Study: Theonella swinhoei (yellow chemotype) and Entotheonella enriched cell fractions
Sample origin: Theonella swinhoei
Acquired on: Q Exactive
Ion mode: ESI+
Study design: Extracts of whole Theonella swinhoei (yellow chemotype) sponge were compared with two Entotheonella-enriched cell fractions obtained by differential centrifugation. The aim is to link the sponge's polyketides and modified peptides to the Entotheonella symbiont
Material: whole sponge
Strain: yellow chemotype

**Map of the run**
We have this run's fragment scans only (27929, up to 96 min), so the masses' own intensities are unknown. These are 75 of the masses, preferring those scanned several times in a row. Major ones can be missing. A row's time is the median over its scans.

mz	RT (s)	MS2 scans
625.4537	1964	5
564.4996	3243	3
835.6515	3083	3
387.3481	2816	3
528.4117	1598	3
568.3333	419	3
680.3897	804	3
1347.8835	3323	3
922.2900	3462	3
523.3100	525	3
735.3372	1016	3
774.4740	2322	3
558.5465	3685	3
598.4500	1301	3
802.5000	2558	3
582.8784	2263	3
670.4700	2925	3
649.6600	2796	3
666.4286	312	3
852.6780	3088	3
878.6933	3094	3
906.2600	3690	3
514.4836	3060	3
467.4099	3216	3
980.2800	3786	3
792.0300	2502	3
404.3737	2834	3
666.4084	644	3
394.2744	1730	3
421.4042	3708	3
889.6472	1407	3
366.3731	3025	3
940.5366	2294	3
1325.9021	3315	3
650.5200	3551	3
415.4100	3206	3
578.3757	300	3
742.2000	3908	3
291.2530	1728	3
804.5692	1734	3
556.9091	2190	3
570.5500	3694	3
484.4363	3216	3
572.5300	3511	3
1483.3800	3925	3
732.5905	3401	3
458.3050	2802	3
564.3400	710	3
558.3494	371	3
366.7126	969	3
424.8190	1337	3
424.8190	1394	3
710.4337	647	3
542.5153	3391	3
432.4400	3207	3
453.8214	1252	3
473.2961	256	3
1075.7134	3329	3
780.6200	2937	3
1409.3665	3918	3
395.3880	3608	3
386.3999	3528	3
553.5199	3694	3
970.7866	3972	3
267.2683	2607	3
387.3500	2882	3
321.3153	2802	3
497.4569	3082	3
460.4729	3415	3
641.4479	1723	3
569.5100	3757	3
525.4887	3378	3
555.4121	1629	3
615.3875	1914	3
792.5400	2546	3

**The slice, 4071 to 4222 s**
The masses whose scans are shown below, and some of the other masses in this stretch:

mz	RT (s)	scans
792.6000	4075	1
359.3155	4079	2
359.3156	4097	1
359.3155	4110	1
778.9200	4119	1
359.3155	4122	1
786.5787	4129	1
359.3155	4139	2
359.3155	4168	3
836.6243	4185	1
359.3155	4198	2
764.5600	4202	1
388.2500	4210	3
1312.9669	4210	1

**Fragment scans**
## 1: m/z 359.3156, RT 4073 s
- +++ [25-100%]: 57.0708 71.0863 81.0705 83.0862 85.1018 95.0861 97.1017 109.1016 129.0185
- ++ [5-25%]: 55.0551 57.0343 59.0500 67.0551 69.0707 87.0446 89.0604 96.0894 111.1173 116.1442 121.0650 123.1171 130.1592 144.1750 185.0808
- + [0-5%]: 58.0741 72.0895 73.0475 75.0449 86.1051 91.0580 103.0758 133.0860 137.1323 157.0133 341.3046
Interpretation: [M+H]+ of MG 18:0, C21H42O4; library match, given at the level the spectrum supports. Belongs to monoacylglycerol.
Peak assignments: 55.0551 = C4H7+; 57.0343 = C3H5O+; 57.0708 = C4H9+; 67.0551 = C5H7+; 69.0707 = C5H9+; 71.0863 = C5H11+; 75.0449 = C3H7O2+; 81.0705 = C6H9+; 83.0862 = C6H11+; 85.1018 = C6H13+; 95.0861 = C7H11+; 97.1017 = C7H13+; 103.0758 = C5H11O2+; 109.1016 = C8H13+; 111.1173 = C8H15+; 123.1171 = C9H15+; 137.1323 = C10H17+

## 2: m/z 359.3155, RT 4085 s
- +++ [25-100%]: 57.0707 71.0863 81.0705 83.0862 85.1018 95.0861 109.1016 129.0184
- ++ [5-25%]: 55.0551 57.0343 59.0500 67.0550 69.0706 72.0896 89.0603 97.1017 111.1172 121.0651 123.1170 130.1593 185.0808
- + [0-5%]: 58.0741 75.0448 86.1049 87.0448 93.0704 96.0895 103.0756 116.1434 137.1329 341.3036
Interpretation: C21H42O4, seen as [M+H]+: MG 18:0.
Peak assignments: 55.0551 = C4H7+; 57.0343 = C3H5O+; 57.0707 = C4H9+; 67.0550 = C5H7+; 69.0706 = C5H9+; 71.0863 = C5H11+; 75.0448 = C3H7O2+; 81.0705 = C6H9+; 83.0862 = C6H11+; 85.1018 = C6H13+; 95.0861 = C7H11+; 97.1017 = C7H13+; 103.0756 = C5H11O2+; 109.1016 = C8H13+; 111.1172 = C8H15+; 123.1170 = C9H15+; 137.1329 = C10H17+

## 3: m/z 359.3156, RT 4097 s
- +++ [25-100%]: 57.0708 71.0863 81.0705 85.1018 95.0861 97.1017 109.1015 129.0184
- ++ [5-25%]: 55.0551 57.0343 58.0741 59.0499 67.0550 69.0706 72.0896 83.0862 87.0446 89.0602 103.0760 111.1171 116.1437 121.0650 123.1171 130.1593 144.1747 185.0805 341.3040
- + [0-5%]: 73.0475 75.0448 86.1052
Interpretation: [M+H]+ of MG 18:0, C21H42O4; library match, given at the level the spectrum supports.
Peak assignments: 55.0551 = C4H7+; 57.0343 = C3H5O+; 57.0708 = C4H9+; 67.0550 = C5H7+; 69.0706 = C5H9+; 71.0863 = C5H11+; 75.0448 = C3H7O2+; 81.0705 = C6H9+; 83.0862 = C6H11+; 85.1018 = C6H13+; 95.0861 = C7H11+; 97.1017 = C7H13+; 103.0760 = C5H11O2+; 109.1015 = C8H13+; 111.1171 = C8H15+; 123.1171 = C9H15+

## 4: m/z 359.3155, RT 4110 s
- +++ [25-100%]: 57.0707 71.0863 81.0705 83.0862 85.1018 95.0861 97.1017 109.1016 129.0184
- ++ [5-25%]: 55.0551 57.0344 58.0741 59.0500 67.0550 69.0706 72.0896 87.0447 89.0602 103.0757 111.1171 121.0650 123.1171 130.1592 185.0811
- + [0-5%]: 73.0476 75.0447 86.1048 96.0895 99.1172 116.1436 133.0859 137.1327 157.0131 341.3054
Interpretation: Lipid MG 18:0 (C21H42O4, [M+H]+), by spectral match. (monoacylglycerol).
Peak assignments: 55.0551 = C4H7+; 57.0344 = C3H5O+; 57.0707 = C4H9+; 67.0550 = C5H7+; 69.0706 = C5H9+; 71.0863 = C5H11+; 75.0447 = C3H7O2+; 81.0705 = C6H9+; 83.0862 = C6H11+; 85.1018 = C6H13+; 95.0861 = C7H11+; 97.1017 = C7H13+; 99.1172 = C7H15+; 103.0757 = C5H11O2+; 109.1016 = C8H13+; 111.1171 = C8H15+; 123.1171 = C9H15+; 137.1327 = C10H17+

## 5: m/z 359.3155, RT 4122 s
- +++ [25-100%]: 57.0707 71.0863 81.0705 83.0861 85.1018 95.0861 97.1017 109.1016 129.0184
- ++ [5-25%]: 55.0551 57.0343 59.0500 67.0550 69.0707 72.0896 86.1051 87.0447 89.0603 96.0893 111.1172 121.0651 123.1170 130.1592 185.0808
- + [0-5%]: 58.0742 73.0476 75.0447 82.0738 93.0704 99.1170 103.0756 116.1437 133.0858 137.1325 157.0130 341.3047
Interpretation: C21H42O4, seen as [M+H]+: MG 18:0.
Peak assignments: 55.0551 = C4H7+; 57.0343 = C3H5O+; 57.0707 = C4H9+; 67.0550 = C5H7+; 69.0707 = C5H9+; 71.0863 = C5H11+; 75.0447 = C3H7O2+; 81.0705 = C6H9+; 83.0861 = C6H11+; 85.1018 = C6H13+; 95.0861 = C7H11+; 97.1017 = C7H13+; 99.1170 = C7H15+; 103.0756 = C5H11O2+; 109.1016 = C8H13+; 111.1172 = C8H15+; 123.1170 = C9H15+; 137.1325 = C10H17+

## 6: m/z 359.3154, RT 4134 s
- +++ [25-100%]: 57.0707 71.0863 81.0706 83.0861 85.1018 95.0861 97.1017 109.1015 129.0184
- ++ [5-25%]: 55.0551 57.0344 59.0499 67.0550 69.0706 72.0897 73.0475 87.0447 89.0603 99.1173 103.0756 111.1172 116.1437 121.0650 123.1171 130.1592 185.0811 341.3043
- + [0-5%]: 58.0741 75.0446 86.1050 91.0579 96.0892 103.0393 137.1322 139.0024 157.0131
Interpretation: MG 18:0, C21H42O4, [M+H]+ (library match). Compound class: monoacylglycerol.
Peak assignments: 55.0551 = C4H7+; 57.0344 = C3H5O+; 57.0707 = C4H9+; 67.0550 = C5H7+; 69.0706 = C5H9+; 71.0863 = C5H11+; 75.0446 = C3H7O2+; 81.0706 = C6H9+; 83.0861 = C6H11+; 85.1018 = C6H13+; 95.0861 = C7H11+; 97.1017 = C7H13+; 99.1173 = C7H15+; 103.0756 = C5H11O2+; 109.1015 = C8H13+; 111.1172 = C8H15+; 123.1171 = C9H15+; 137.1322 = C10H17+

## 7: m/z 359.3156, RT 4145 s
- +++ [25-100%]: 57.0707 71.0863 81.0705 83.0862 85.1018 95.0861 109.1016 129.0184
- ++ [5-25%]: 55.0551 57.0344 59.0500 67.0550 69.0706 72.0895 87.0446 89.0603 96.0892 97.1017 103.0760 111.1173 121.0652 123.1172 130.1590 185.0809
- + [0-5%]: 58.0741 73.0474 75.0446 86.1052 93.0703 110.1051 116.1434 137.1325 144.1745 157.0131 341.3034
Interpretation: Lipid MG 18:0 (C21H42O4, [M+H]+), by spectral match.
Peak assignments: 55.0551 = C4H7+; 57.0344 = C3H5O+; 57.0707 = C4H9+; 67.0550 = C5H7+; 69.0706 = C5H9+; 71.0863 = C5H11+; 75.0446 = C3H7O2+; 81.0705 = C6H9+; 83.0862 = C6H11+; 85.1018 = C6H13+; 95.0861 = C7H11+; 97.1017 = C7H13+; 103.0760 = C5H11O2+; 109.1016 = C8H13+; 111.1173 = C8H15+; 123.1172 = C9H15+; 137.1325 = C10H17+

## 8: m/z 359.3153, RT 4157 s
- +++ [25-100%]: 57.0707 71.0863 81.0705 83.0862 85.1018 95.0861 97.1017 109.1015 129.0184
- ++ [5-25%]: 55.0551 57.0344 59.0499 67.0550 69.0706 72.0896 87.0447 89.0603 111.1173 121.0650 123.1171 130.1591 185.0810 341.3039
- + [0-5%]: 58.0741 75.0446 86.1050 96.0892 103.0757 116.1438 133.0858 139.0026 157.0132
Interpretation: C21H42O4, seen as [M+H]+: MG 18:0.
Peak assignments: 55.0551 = C4H7+; 57.0344 = C3H5O+; 57.0707 = C4H9+; 67.0550 = C5H7+; 69.0706 = C5H9+; 71.0863 = C5H11+; 75.0446 = C3H7O2+; 81.0705 = C6H9+; 83.0862 = C6H11+; 85.1018 = C6H13+; 95.0861 = C7H11+; 97.1017 = C7H13+; 103.0757 = C5H11O2+; 109.1015 = C8H13+; 111.1173 = C8H15+; 123.1171 = C9H15+

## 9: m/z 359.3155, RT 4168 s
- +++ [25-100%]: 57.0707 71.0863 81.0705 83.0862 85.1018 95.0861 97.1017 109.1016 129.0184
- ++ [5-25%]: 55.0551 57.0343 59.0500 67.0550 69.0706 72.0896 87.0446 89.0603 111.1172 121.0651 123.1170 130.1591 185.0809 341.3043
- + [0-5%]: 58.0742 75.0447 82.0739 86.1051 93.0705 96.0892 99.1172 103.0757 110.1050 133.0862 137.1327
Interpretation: MG 18:0, C21H42O4, [M+H]+ (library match).
Peak assignments: 55.0551 = C4H7+; 57.0343 = C3H5O+; 57.0707 = C4H9+; 67.0550 = C5H7+; 69.0706 = C5H9+; 71.0863 = C5H11+; 75.0447 = C3H7O2+; 81.0705 = C6H9+; 83.0862 = C6H11+; 85.1018 = C6H13+; 95.0861 = C7H11+; 97.1017 = C7H13+; 99.1172 = C7H15+; 103.0757 = C5H11O2+; 109.1016 = C8H13+; 111.1172 = C8H15+; 123.1170 = C9H15+; 137.1327 = C10H17+

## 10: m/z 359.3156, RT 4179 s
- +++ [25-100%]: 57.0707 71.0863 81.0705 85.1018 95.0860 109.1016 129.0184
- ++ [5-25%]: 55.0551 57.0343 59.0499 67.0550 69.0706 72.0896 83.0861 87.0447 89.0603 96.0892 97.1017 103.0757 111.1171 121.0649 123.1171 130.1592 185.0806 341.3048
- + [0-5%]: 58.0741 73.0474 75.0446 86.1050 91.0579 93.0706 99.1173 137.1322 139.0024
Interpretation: [M+H]+ of MG 18:0, C21H42O4; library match, given at the level the spectrum supports. Belongs to monoacylglycerol.
Peak assignments: 55.0551 = C4H7+; 57.0343 = C3H5O+; 57.0707 = C4H9+; 67.0550 = C5H7+; 69.0706 = C5H9+; 71.0863 = C5H11+; 75.0446 = C3H7O2+; 81.0705 = C6H9+; 83.0861 = C6H11+; 85.1018 = C6H13+; 95.0860 = C7H11+; 97.1017 = C7H13+; 99.1173 = C7H15+; 103.0757 = C5H11O2+; 109.1016 = C8H13+; 111.1171 = C8H15+; 123.1171 = C9H15+

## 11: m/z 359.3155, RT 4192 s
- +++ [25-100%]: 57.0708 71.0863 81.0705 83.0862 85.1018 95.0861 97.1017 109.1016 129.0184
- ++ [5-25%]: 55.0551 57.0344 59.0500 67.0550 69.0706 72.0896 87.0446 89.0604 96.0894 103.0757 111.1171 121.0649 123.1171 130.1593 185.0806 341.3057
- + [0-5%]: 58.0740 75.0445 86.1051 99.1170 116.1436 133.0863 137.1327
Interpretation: Lipid MG 18:0 (C21H42O4, [M+H]+), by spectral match. Compound class: monoacylglycerol.
Peak assignments: 55.0551 = C4H7+; 57.0344 = C3H5O+; 57.0708 = C4H9+; 67.0550 = C5H7+; 69.0706 = C5H9+; 71.0863 = C5H11+; 75.0445 = C3H7O2+; 81.0705 = C6H9+; 83.0862 = C6H11+; 85.1018 = C6H13+; 95.0861 = C7H11+; 97.1017 = C7H13+; 99.1170 = C7H15+; 103.0757 = C5H11O2+; 109.1016 = C8H13+; 111.1171 = C8H15+; 123.1171 = C9H15+; 137.1327 = C10H17+; 341.3057 = C21H41O3+

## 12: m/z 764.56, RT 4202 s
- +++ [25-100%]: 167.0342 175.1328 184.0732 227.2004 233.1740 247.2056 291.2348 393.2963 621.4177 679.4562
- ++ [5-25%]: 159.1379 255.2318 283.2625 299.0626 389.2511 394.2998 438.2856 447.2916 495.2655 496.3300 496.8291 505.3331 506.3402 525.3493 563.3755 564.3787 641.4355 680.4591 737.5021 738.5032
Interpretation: Lipid: PC O-36:6 (C44H78NO7P, [M+H]+).
Peak assignments: 159.1379 = C9H19O2+; 167.0342 = C8H7O4+; 447.2916 = C26H42NO3P+•; 505.3331 = C26H50O7P+; 506.3402 = C29H49NO4P+; 563.3755 = C32H54NO5P+•; 621.4177 = C35H60NO6P+•

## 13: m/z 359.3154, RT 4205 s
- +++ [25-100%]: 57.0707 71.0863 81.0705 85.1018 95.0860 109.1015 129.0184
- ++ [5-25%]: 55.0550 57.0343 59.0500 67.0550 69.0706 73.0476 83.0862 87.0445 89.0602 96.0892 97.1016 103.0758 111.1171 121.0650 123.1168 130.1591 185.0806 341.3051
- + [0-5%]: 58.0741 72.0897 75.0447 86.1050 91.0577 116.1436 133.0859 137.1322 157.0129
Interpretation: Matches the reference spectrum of MG 18:0: C21H42O4, ion [M+H]+. Compound class: monoacylglycerol.
Peak assignments: 55.0550 = C4H7+; 57.0343 = C3H5O+; 57.0707 = C4H9+; 67.0550 = C5H7+; 69.0706 = C5H9+; 71.0863 = C5H11+; 75.0447 = C3H7O2+; 81.0705 = C6H9+; 83.0862 = C6H11+; 85.1018 = C6H13+; 95.0860 = C7H11+; 97.1016 = C7H13+; 103.0758 = C5H11O2+; 109.1015 = C8H13+; 111.1171 = C8H15+; 123.1168 = C9H15+; 137.1322 = C10H17+

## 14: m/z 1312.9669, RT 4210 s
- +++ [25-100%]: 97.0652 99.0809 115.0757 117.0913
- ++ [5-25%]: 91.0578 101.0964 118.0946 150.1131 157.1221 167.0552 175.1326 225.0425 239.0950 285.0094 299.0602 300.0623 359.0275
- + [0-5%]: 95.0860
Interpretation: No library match. No formula scored well. By mass alone: 150.1131 C6H16NO3+, 117.0913 C6H13O2+, 115.0757 C6H11O2+, 101.0964 C6H13O+, 99.0809 C6H11O+, 97.0652 C6H9O+.

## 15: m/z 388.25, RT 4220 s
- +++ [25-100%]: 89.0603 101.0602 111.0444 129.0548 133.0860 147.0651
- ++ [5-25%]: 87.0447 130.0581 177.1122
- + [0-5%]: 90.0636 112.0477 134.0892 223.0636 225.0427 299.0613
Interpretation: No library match. No formula scored well. By mass alone: 129.0548 C6H9O3+, 111.0444 C6H7O2+, 101.0602 C5H9O2+, 89.0603 C4H9O2+, 87.0447 C4H7O2+.

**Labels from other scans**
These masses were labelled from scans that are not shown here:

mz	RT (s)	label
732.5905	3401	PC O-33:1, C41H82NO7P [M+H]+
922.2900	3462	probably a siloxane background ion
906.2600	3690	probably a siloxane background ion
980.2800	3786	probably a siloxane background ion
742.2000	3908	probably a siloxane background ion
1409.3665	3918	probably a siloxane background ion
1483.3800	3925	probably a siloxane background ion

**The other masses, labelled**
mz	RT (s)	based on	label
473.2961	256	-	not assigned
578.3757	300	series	likely an ethoxylated polymer, in a series 44.026 Da apart in neutral mass
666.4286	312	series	likely an ethoxylated polymer, in a series 44.026 Da apart in neutral mass
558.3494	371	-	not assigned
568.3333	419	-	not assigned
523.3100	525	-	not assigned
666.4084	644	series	likely an ethoxylated polymer, in a series 44.026 Da apart in neutral mass
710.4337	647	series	likely an ethoxylated polymer, in a series 44.026 Da apart in neutral mass
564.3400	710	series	likely an ethoxylated polymer, in a series 44.026 Da apart in neutral mass
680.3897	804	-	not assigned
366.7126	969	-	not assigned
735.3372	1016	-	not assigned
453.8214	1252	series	likely an ethoxylated polymer, in a series 44.026 Da apart in neutral mass
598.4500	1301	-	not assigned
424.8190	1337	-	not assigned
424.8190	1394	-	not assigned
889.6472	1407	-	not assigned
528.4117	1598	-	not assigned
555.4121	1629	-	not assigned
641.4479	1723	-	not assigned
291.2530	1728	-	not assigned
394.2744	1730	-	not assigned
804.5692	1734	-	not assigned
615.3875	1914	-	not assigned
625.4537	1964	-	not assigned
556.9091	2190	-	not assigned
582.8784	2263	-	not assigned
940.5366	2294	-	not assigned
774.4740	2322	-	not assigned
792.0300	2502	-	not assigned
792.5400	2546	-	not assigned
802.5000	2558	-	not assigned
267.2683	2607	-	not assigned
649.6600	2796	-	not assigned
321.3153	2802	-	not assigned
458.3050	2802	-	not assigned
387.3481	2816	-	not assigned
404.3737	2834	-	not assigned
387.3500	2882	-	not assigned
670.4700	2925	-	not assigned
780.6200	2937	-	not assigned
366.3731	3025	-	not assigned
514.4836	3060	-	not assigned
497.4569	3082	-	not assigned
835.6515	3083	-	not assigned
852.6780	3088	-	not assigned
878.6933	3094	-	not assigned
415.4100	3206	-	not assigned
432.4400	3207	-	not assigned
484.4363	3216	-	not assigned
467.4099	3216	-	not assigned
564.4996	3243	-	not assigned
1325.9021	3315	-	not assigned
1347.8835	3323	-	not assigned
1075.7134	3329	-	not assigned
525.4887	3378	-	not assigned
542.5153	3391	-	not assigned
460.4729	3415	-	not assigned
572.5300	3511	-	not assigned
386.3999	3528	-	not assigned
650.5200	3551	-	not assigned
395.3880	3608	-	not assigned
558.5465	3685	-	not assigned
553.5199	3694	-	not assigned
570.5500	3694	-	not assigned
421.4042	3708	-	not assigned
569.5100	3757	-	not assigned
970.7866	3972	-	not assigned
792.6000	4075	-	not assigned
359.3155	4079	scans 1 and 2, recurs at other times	putatively MG 18:0, C21H42O4 [M+H]+ (perhaps background, or a peak's tail)
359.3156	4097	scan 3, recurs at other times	putatively MG 18:0, C21H42O4 [M+H]+ (perhaps background, or a peak's tail)
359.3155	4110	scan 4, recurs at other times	putatively MG 18:0, C21H42O4 [M+H]+ (perhaps background, or a peak's tail)
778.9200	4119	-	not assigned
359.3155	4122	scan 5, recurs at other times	putatively MG 18:0, C21H42O4 [M+H]+ (perhaps background, or a peak's tail)
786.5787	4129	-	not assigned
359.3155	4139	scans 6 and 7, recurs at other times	putatively MG 18:0, C21H42O4 [M+H]+ (perhaps background, or a peak's tail)
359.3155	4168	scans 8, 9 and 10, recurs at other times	putatively MG 18:0, C21H42O4 [M+H]+ (perhaps background, or a peak's tail)
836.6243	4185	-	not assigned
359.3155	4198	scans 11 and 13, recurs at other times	putatively MG 18:0, C21H42O4 [M+H]+ (perhaps background, or a peak's tail)
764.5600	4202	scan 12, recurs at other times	PC O-36:6, C44H78NO7P [M+H]+ (perhaps background, or a peak's tail)
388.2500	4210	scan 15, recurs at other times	not assigned (perhaps background, or a peak's tail)
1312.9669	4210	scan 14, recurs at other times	not assigned (perhaps background, or a peak's tail)